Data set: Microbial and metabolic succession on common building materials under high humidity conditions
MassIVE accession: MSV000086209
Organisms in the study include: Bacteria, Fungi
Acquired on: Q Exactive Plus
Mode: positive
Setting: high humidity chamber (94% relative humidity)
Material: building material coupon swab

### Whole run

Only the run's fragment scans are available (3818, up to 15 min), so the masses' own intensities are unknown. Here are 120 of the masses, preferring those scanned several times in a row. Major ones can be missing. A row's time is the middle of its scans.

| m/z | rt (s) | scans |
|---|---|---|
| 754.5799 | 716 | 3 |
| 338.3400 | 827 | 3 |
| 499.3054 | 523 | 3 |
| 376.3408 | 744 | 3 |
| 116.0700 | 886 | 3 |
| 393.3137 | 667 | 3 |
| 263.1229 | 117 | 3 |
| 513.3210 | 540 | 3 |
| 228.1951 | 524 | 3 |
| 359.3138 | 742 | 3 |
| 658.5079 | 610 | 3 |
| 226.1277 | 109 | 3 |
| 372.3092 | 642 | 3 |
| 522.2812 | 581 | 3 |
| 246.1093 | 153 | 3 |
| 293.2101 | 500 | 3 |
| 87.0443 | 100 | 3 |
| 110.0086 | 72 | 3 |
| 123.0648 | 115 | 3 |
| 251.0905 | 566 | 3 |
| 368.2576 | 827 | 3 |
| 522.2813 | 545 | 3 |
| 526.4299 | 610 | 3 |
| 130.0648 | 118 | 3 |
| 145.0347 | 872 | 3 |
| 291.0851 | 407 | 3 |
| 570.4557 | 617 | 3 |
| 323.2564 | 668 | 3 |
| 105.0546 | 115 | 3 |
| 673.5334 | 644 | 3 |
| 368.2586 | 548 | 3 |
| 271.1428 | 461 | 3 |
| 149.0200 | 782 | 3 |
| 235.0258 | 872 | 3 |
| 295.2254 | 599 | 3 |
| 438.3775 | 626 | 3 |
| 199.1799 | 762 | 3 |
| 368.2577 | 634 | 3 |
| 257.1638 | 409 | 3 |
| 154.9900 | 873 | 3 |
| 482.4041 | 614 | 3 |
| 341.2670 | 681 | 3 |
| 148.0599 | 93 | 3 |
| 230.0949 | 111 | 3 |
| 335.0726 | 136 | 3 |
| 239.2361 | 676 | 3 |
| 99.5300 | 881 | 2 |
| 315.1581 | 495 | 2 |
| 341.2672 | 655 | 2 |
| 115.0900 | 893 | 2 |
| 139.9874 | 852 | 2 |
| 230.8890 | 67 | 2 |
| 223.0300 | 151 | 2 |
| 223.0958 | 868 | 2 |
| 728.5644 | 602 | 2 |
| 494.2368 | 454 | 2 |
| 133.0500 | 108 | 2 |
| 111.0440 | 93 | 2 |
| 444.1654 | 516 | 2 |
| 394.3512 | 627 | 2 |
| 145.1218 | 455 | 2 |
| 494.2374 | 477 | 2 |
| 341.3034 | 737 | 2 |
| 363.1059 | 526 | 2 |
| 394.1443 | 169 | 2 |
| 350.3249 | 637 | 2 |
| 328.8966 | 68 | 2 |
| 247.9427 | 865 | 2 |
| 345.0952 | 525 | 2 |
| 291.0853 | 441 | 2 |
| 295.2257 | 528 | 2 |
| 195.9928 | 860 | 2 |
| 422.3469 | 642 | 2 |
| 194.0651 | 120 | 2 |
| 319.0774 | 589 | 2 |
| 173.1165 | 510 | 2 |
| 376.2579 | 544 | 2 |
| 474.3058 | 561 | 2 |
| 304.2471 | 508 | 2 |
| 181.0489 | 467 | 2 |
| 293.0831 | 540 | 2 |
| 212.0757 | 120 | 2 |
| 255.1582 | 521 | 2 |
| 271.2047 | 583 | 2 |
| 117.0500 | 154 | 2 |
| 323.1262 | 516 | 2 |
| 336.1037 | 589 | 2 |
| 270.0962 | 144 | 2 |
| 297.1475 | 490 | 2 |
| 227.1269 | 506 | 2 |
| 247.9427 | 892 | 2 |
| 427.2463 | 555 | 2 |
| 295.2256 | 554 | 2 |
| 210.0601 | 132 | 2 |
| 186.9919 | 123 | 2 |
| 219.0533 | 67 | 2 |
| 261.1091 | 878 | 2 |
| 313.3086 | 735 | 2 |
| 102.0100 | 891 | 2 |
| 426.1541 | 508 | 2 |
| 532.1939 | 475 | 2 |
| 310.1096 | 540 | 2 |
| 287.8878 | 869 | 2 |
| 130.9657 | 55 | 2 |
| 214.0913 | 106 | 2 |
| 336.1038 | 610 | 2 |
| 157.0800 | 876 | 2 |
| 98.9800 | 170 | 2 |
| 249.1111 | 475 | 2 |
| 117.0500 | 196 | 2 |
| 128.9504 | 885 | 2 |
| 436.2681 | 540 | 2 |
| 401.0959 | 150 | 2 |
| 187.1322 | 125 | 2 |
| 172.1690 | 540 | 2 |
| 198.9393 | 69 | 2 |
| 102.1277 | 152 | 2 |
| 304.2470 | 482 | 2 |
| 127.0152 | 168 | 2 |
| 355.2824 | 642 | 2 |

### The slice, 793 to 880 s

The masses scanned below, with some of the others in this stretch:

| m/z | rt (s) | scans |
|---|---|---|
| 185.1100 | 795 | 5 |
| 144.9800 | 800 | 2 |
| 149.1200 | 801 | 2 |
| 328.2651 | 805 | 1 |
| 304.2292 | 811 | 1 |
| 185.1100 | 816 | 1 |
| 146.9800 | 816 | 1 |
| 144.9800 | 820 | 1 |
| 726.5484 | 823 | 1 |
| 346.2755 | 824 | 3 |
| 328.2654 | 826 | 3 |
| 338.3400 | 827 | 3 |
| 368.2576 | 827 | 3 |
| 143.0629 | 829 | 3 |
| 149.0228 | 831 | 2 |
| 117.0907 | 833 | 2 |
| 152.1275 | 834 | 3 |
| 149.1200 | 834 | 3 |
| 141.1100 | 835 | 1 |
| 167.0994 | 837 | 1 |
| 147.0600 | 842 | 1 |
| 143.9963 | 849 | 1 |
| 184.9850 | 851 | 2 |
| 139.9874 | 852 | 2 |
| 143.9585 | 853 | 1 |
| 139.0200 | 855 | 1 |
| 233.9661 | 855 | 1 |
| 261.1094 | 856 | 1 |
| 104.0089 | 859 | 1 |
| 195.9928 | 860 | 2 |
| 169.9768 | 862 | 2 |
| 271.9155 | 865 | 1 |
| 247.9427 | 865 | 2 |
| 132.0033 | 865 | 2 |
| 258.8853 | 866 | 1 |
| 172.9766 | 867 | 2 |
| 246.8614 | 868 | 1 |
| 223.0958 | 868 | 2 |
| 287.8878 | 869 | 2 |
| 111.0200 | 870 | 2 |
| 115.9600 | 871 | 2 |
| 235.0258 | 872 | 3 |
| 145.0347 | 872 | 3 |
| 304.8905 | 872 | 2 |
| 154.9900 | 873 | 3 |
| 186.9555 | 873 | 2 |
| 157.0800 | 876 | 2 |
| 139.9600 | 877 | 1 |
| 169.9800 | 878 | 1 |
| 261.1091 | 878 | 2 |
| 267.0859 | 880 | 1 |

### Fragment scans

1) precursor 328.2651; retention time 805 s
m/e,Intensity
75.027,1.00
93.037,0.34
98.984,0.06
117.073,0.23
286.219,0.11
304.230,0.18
Neutral losses: C3H6 to 286.219. Tentative formulas, best first: C19H38NOS+ 0.18.

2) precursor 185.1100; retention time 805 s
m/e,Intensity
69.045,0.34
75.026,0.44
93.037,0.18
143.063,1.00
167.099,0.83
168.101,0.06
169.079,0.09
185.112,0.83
Neutral losses: H2O to 167.099, C3H6 to 143.063. Fragments with one fitting formula: 69.045 C3H5N2+.

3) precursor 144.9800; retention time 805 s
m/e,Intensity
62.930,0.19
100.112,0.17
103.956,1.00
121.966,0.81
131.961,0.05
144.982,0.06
Reads as inorganic or metal-containing ion. A better scan would help confirm this. (p = 0.78)

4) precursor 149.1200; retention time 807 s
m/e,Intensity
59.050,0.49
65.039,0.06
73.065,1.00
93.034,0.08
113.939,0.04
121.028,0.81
Unassigned.

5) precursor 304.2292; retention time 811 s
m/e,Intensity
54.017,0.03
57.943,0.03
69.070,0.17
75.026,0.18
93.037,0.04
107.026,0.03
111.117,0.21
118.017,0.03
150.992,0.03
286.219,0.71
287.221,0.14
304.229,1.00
Neutral losses: H2O to 286.219. Fragments with one fitting formula: 111.117 C8H15+, 69.070 C5H9+. Tentative formulas, best first: C16H34NO2S+ 0.42.

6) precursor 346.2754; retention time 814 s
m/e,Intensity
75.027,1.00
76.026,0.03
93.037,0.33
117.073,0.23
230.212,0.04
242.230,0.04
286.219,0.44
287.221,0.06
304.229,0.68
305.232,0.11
Neutral losses: C3H6 to 304.229. Tentative formulas, best first: C19H40NO2S+ 0.11.

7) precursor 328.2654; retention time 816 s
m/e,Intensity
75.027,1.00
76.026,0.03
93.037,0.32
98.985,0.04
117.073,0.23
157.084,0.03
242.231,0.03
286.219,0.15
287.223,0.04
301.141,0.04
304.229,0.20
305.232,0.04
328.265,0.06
Neutral losses: C3H6 to 286.219. Tentative formulas, best first: C19H38NOS+ 0.27.

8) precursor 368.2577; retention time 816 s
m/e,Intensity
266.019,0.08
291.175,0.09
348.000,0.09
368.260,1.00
Ion formula probably C24H34NO2+.

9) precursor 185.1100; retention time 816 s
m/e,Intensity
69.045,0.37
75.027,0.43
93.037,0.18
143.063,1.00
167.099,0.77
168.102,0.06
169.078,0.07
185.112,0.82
Neutral losses: H2O to 167.099, C3H6 to 143.063. Fragments with one fitting formula: 69.045 C3H5N2+.

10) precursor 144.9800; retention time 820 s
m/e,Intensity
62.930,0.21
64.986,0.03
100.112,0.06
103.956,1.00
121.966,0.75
Reads as inorganic or metal-containing ion. (p = 0.80)

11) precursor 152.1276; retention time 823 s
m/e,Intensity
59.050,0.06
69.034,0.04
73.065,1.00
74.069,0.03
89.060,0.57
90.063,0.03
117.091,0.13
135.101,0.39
Likely 2-(2-Ethoxyethoxy)ethanol, CCOCCOCCO (C6H14O3, [M+NH4]+). (p = 0.81).
Assigned peaks:
  59.050 C3H7O+
  73.065 C4H9O+ from *CCOCC
  89.060 C4H9O2+
  117.091 C6H13O2+ (loss of H2O + NH3)
  135.101 C6H15O3+ (loss of NH3)
Possible structures for C6H14O3 [M+NH4]+ (probability):
  2-(2-Ethoxyethoxy)ethanol, CCOCCOCCO 81%
  none of these 19%

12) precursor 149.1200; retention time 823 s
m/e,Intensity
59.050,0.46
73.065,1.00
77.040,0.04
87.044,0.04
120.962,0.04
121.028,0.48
Not annotated.

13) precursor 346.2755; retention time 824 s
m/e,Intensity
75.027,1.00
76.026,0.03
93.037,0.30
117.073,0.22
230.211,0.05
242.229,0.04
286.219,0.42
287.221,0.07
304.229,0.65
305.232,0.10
Neutral losses: C3H6 to 304.229. Tentative formulas, best first: C19H40NO2S+ 0.11.

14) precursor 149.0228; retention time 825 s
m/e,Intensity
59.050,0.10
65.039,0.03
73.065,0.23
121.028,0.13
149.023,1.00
Composition C8H5O3+; not identified further.

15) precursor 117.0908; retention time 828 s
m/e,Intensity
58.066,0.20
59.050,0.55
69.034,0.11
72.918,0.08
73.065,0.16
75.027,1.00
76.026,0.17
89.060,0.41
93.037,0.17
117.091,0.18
Ion formula probably C6H13O2+. Some main peaks are unassigned, so the spectrum may be mixed.

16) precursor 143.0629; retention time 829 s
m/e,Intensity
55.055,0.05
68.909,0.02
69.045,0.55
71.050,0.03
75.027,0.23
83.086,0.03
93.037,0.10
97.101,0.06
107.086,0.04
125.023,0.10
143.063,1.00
Likely formula C6H10N2S ([M+H]+, ion C6H11N2S+). A better scan would help confirm this. (p = 0.80).
Assigned peaks:
  55.055 C4H7+ (loss of C2H4N2S)
  69.045 C3H5N2+ (loss of C3H6S)
  75.027 C3H7S+ (loss of C3H4N2)
  83.086 C6H11+ (loss of N2S)
  143.063 C6H11N2S+ precursor
Possible structures for C6H10N2S [M+H]+ (probability):
  3-imidazol-1-ylpropane-1-thiol, SCCCn1ccnc1 39%
  none of these 61%

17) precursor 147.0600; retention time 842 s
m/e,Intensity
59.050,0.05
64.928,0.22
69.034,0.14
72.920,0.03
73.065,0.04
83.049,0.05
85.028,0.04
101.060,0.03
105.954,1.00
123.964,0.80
Fragments with one fitting formula: 69.034 C4H5O+, 59.050 C3H7O+.

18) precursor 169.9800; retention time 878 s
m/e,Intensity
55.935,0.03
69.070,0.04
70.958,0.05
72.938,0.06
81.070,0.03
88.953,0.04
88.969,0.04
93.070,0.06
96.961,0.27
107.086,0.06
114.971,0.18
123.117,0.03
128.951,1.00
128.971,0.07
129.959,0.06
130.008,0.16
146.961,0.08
Reads as inorganic or metal-containing ion. (p = 0.80)

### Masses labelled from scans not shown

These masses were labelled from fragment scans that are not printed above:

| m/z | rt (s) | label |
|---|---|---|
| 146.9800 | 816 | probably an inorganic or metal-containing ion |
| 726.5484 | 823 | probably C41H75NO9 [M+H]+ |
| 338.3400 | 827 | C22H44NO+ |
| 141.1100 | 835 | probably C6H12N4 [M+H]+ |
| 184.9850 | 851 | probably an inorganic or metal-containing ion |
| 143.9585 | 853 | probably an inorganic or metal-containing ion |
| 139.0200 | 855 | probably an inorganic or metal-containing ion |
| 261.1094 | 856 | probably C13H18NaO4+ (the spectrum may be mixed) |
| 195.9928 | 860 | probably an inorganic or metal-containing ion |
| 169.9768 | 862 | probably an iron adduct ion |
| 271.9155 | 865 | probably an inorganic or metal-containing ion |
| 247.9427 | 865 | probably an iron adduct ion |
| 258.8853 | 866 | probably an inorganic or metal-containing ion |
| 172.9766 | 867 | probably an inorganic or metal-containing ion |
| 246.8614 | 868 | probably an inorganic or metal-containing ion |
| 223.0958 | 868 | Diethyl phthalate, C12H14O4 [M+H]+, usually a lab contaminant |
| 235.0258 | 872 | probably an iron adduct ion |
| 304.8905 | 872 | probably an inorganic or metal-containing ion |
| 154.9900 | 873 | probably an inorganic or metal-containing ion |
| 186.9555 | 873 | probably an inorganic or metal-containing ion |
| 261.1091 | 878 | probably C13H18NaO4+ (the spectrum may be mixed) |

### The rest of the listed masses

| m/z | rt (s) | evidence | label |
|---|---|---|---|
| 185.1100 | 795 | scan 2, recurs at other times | unlabelled (perhaps background, or a peak's tail) |
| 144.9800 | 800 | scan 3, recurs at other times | probably an inorganic or metal-containing ion (perhaps background, or a peak's tail) |
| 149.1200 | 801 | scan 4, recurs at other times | unlabelled (perhaps background, or a peak's tail) |
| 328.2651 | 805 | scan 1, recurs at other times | unlabelled (perhaps background, or a peak's tail) |
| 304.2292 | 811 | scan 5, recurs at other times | unlabelled (perhaps background, or a peak's tail) |
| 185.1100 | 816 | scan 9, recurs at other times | unlabelled (perhaps background, or a peak's tail) |
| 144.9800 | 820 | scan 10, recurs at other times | probably an inorganic or metal-containing ion (perhaps background, or a peak's tail) |
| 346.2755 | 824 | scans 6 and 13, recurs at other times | unlabelled (perhaps background, or a peak's tail) |
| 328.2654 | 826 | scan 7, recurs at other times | unlabelled (perhaps background, or a peak's tail) |
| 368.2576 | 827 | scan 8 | tentatively C24H34NO2+ |
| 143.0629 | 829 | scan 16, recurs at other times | probably C6H10N2S [M+H]+ (perhaps background, or a peak's tail) |
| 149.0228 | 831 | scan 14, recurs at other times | probably C8H5O3+ (perhaps background, or a peak's tail) |
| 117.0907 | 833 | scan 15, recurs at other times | tentatively C6H13O2+ (the spectrum may be mixed) (perhaps background, or a peak's tail) |
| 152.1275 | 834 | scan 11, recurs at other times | likely 2-(2-Ethoxyethoxy)ethanol, C6H14O3 [M+NH4]+, usually a lab contaminant (perhaps background, or a peak's tail) |
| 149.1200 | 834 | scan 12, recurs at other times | unlabelled (perhaps background, or a peak's tail) |
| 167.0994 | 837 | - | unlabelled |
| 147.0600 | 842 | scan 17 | unlabelled |
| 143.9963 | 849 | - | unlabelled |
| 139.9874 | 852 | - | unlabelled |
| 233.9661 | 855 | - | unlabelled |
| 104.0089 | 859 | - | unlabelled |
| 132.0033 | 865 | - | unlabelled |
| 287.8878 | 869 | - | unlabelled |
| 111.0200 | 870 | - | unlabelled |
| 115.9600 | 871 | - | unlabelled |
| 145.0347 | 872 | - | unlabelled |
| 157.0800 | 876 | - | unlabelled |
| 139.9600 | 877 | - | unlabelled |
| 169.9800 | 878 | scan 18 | probably an inorganic or metal-containing ion |
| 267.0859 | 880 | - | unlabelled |